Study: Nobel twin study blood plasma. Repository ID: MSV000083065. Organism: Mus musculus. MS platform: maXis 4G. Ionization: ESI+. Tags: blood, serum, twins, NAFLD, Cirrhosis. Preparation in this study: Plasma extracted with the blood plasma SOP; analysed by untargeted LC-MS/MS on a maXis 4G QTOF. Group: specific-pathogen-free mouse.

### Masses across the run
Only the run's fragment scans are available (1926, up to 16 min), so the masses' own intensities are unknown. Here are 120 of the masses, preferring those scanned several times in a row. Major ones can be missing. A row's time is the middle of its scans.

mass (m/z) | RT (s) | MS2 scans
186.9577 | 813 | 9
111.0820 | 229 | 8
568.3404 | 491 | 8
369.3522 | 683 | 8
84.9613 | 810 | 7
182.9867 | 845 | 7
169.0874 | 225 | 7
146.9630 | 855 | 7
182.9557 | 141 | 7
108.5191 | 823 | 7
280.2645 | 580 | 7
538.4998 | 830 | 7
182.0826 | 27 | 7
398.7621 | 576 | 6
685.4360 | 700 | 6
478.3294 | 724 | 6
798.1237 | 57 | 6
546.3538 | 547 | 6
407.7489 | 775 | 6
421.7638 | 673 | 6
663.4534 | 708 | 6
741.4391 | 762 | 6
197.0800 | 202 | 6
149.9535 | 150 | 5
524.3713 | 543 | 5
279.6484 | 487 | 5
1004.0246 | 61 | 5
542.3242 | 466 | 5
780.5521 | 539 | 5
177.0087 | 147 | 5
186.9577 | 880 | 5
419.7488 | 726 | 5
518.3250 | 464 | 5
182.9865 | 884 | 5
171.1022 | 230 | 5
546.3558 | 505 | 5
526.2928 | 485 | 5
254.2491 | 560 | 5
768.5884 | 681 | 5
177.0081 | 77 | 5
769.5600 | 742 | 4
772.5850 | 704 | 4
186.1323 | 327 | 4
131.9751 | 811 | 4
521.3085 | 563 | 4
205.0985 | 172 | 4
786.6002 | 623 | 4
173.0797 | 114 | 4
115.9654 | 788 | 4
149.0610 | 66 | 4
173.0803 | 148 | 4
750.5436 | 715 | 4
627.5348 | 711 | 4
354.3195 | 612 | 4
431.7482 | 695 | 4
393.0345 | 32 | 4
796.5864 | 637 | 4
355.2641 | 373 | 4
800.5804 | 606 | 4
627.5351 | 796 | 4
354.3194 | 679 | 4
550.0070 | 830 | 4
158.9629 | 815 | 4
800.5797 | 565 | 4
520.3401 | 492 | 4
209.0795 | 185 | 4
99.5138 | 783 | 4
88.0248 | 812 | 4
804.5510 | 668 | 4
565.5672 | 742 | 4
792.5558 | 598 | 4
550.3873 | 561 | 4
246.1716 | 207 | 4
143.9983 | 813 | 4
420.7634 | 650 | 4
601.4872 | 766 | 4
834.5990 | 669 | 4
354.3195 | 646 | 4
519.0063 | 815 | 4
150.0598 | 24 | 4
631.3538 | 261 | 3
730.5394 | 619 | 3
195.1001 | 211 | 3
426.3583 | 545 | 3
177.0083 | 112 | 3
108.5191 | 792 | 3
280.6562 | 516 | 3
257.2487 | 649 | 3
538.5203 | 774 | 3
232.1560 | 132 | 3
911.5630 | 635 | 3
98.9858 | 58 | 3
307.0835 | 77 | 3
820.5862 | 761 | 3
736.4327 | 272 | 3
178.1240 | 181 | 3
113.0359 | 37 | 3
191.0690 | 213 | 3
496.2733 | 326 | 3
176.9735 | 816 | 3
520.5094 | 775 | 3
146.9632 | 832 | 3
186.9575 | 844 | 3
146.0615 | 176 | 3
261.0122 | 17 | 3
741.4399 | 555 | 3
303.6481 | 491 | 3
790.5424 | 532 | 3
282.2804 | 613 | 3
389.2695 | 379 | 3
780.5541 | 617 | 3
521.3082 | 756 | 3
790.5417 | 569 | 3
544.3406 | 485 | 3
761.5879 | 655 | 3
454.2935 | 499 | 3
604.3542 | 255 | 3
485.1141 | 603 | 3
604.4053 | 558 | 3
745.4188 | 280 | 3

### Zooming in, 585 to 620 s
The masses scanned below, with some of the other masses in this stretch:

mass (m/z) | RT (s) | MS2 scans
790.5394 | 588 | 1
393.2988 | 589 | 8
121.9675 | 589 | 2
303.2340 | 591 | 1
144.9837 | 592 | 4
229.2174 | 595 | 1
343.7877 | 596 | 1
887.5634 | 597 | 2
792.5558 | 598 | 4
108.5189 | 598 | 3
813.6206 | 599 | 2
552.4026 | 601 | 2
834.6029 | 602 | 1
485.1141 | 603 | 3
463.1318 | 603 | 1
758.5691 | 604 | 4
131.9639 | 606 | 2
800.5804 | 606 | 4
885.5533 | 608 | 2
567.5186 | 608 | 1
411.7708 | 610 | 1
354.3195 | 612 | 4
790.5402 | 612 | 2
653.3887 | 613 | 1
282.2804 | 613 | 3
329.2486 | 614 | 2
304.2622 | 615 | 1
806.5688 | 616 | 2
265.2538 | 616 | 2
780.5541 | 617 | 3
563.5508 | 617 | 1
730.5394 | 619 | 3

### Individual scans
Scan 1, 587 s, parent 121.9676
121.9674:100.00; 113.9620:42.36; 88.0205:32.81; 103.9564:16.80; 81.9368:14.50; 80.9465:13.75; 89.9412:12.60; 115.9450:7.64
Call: Reads as inorganic or metal-containing ion.

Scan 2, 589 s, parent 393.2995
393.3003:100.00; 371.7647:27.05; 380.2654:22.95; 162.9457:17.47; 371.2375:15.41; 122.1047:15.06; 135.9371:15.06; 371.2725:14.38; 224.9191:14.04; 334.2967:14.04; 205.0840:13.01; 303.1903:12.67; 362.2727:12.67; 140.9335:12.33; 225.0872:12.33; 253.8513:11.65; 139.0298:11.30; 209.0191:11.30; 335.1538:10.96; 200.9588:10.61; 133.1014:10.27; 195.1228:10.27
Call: Ion formula probably C24H41O4+. This scan alone may not settle the call. Some main peaks are unassigned, so the spectrum may be mixed.

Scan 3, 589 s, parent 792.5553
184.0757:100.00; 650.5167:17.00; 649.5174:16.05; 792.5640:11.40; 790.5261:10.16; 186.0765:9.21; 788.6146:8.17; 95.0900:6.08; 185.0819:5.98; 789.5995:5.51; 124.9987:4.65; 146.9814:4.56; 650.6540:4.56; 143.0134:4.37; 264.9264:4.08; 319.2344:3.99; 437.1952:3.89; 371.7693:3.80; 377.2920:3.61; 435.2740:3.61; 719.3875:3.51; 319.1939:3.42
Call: Likely formula C45H78NO8P ([M+H]+, ion C45H79NO8P+).
Peak assignments:
  184.0757 C5H15NO4P+
  186.0765 C8H12NO4+
  792.5640 C45H79NO8P+ (precursor)

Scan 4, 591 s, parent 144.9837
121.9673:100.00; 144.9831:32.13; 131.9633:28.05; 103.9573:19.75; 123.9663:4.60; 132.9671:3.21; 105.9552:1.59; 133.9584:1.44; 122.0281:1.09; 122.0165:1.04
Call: Reads as inorganic or metal-containing ion.

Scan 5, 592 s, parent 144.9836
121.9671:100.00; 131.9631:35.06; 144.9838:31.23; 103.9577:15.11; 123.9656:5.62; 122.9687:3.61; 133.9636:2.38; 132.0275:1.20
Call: Ion formula probably C5H2N2NaS+. The call may need more than this one scan. Some main peaks are unassigned, so the spectrum may be mixed.

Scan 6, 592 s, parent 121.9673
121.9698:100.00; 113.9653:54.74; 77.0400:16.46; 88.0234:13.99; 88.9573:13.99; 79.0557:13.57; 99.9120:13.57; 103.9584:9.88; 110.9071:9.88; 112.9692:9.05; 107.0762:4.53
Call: Reads as inorganic or metal-containing ion.

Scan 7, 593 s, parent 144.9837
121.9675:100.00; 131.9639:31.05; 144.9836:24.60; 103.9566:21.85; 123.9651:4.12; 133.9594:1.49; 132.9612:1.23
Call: Ion formula probably C5H2N2NaS+. The call may need more than this one scan. Some main peaks are unassigned, so the spectrum may be mixed.

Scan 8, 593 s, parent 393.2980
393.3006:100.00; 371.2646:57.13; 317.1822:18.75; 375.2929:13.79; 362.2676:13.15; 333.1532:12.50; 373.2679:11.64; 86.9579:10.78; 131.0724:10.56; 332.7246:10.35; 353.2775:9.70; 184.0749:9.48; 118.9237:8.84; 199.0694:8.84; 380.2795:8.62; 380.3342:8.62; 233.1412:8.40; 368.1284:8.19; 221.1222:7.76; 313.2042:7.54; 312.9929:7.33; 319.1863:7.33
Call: Ion formula probably C24H41O4+. This scan alone may not settle the call. Some main peaks are unassigned, so the spectrum may be mixed.

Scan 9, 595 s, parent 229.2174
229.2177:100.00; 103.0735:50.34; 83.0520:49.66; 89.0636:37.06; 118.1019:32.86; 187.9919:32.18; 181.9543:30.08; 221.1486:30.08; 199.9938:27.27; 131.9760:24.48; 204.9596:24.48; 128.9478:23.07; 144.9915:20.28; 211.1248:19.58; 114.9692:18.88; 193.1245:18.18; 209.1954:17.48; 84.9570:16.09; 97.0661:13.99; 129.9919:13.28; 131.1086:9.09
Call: Ion formula probably C14H29O2+. This scan alone may not settle the call. Some main peaks are unassigned, so the spectrum may be mixed.

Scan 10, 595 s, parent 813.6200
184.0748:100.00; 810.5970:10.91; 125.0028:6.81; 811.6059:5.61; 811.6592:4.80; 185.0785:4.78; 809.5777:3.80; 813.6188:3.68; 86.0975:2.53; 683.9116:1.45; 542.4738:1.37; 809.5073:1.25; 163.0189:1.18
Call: [M+H]+ of PC 38:3, C46H86NO8P. What was isolated is the M+1 isotope of that ion.

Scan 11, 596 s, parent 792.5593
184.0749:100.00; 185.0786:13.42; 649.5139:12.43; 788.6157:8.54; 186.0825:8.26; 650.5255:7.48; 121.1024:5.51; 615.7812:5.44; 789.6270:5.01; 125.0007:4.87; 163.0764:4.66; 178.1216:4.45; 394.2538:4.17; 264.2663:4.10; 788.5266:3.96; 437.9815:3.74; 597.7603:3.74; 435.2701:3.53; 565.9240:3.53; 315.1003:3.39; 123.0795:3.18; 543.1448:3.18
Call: The ion is C45H79NO8P+. This scan alone may not settle the call.
Peak assignments:
  121.1024 C9H13+
  125.0007 C2H6O4P+
  163.0764 C10H11O2+
  184.0749 C5H15NO4P+

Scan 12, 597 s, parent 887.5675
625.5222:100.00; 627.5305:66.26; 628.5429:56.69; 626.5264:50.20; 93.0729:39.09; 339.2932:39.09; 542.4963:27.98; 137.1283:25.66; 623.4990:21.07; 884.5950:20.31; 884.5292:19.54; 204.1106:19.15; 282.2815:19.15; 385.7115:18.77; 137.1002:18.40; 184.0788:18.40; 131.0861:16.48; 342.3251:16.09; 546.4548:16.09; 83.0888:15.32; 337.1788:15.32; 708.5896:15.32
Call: Tentatively the lipid PI 38:4 (C47H83O13P, [M+H]+).

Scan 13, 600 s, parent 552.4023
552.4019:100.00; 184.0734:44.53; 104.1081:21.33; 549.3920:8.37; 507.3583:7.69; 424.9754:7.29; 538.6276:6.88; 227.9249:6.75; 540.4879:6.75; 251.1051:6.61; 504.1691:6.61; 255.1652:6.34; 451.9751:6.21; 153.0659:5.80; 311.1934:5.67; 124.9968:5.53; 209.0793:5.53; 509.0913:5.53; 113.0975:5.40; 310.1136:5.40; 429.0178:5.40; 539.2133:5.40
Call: LPC 20:0, C28H58NO7P, [M+H]+; lysophosphatidylcholine by its class-specific fragments. Branching and the place of the chain on the backbone are not determined.
Peak assignments:
  104.1081 C5H14NO+
  113.0975 C7H13O+
  251.1051 C10H20O5P+
  255.1652 C17H21NO+•
  552.4019 C28H59NO7P+ (precursor)

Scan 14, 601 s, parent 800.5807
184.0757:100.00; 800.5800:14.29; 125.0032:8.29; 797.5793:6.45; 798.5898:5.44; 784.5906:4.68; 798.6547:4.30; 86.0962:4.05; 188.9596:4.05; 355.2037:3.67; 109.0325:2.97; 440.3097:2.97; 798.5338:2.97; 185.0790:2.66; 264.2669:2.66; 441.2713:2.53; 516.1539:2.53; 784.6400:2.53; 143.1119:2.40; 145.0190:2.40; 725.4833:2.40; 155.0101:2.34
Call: Likely the lipid PC 36:3;O (C44H82NO9P, [M+H]+).
Peak assignments:
  86.0962 C5H12N+
  184.0757 C5H15NO4P+
  800.5800 C44H83NO9P+ (precursor)

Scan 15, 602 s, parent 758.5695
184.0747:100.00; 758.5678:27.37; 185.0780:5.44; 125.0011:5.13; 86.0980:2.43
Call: Tentatively the lipid PC 34:2 (C42H80NO8P, [M+H]+).
Peak assignments:
  125.0011 C2H6O4P+
  184.0747 C5H15NO4P+
  758.5678 C42H81NO8P+ (precursor)

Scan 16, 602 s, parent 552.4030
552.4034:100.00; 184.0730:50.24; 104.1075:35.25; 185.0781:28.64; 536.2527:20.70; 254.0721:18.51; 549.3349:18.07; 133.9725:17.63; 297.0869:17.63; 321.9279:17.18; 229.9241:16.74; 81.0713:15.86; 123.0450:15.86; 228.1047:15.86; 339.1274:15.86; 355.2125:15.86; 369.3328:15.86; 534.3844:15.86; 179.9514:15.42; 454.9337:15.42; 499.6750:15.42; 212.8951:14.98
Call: Ion formula probably C28H59NO7P+.

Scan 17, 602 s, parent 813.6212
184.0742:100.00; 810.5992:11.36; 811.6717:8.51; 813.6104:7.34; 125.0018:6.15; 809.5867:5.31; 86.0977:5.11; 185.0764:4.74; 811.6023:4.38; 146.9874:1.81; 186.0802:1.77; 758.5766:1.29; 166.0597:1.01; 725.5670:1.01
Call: Likely the lipid PC 38:3 (C46H86NO8P, [M+H]+). What was isolated is the M+1 isotope of that ion.

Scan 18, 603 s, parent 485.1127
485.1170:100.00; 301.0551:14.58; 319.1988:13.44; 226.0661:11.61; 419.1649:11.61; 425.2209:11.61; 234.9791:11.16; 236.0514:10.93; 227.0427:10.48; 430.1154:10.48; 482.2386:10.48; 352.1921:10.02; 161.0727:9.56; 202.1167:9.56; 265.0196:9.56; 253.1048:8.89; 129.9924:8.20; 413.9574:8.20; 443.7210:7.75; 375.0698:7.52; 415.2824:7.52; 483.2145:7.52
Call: The ion is C23H21F3N2NaO3S+. This ion alone may not settle the call.
Peak assignments:
  129.9924 C2H2FNNaO3+
  375.0698 C20H14F3O2S+ (C3H7N2NaO lost)
  485.1170 C23H21F3N2NaO3S+ (precursor)

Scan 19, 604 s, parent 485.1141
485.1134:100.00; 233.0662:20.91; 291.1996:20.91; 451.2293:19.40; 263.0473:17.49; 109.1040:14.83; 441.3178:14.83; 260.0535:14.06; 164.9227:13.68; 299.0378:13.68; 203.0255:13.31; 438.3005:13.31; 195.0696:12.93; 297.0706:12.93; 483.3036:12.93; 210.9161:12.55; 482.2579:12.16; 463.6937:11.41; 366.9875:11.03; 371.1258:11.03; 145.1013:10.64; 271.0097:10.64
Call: Ion formula probably C23H21F3N2NaO3S+. This ion alone may not settle the call.

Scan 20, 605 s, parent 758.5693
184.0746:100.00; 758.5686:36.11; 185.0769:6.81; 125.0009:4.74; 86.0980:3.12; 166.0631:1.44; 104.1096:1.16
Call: phosphatidylcholine; PC 34:2; C42H80NO8P; [M+H]+.
Peak assignments:
  125.0009 C2H6O4P+
  184.0746 C5H15NO4P+
  758.5686 C42H81NO8P+ (precursor)

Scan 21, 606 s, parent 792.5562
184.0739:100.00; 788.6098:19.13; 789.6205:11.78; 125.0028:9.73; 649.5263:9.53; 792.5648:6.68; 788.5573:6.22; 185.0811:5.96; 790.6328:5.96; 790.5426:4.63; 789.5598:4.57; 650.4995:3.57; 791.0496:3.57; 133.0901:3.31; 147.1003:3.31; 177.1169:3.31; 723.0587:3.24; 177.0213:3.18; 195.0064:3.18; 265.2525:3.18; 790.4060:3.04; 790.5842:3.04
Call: The ion is C45H79NO8P+.
Peak assignments:
  184.0739 C5H15NO4P+
  185.0811 C9H13O4+
  649.5263 C43H69O4+
  792.5648 C45H79NO8P+ (precursor)

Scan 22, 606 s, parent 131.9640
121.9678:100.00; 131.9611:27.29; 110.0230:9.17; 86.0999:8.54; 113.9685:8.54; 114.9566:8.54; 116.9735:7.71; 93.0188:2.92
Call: Reads as inorganic or metal-containing ion.

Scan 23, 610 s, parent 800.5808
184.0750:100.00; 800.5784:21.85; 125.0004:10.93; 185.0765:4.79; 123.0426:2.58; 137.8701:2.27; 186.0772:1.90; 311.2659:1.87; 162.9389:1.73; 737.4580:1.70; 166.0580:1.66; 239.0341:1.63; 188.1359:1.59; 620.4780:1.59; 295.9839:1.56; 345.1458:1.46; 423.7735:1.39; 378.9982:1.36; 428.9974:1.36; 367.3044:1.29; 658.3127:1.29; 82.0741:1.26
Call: Likely the lipid PC 36:3;O (C44H82NO9P, [M+H]+).
Peak assignments:
  125.0004 C2H6O4P+
  184.0750 C5H15NO4P+
  800.5784 C44H83NO9P+ (precursor)

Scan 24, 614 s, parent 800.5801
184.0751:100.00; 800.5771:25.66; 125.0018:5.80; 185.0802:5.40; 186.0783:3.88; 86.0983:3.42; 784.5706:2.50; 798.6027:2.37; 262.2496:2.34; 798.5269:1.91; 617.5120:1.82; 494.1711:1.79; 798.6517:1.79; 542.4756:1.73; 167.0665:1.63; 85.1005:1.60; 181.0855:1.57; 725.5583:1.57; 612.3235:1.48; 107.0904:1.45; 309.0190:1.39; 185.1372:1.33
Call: Ion formula probably C44H83NO9P+.
Peak assignments:
  125.0018 C2H6O4P+
  184.0751 C5H15NO4P+
  800.5771 C44H83NO9P+ (precursor)

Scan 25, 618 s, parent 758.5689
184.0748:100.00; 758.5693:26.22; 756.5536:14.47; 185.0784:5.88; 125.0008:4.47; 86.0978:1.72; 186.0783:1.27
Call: Lipid: PC 34:2 (C42H80NO8P, [M+H]+). Only the total of carbons and double bonds is known.
Peak assignments:
  125.0008 C2H6O4P+
  184.0748 C5H15NO4P+
  758.5693 C42H81NO8P+ (precursor)

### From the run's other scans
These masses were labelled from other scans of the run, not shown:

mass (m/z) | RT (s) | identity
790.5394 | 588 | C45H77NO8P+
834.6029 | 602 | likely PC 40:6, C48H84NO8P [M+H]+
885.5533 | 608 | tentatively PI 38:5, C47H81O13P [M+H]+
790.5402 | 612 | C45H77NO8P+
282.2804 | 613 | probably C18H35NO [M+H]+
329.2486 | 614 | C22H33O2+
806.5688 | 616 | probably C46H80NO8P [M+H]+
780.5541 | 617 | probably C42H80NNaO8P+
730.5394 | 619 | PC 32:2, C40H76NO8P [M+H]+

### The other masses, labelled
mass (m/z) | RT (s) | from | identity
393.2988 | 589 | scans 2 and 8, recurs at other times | tentatively C24H41O4+ (the spectrum may be mixed) (perhaps background, or a peak's tail)
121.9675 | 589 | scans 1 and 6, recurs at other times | probably an inorganic or metal-containing ion (perhaps background, or a peak's tail)
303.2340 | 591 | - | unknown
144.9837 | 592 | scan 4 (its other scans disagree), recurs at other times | probably an inorganic or metal-containing ion (perhaps background, or a peak's tail)
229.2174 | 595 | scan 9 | tentatively C14H29O2+ (the spectrum may be mixed)
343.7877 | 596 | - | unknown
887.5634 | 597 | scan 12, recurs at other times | tentatively PI 38:4, C47H83O13P [M+H]+ (perhaps background, or a peak's tail)
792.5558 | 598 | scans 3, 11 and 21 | probably C45H78NO8P [M+H]+
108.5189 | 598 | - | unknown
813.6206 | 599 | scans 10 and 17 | perhaps an isotope peak of C46H87NO8P+
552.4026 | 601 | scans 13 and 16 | LPC 20:0, C28H58NO7P [M+H]+
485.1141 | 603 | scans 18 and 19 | probably C23H21F3N2NaO3S+
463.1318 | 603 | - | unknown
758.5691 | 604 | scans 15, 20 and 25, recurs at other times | PC 34:2, C42H80NO8P [M+H]+ (perhaps background, or a peak's tail)
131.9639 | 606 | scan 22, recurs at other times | probably an inorganic or metal-containing ion (perhaps background, or a peak's tail)
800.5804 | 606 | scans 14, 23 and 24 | likely PC 36:3;O, C44H82NO9P [M+H]+
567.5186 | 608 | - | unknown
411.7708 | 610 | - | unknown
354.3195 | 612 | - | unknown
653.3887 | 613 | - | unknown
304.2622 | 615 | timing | probably [M+Na]+ of the molecule that gives 282.2804 (C18H35NO)
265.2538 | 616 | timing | probably [M+H-NH3]+ of the molecule that gives 282.2804 (C18H35NO)
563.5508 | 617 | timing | probably [2M+H]+ of the molecule that gives 282.2804 (C18H35NO)

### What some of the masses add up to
- At 613 s, 4 masses probably come from one molecule, C18H35NO: 282.2804 [M+H]+, 304.2622 [M+Na]+, 563.5508 [2M+H]+ and 265.2538 [M+H-NH3]+.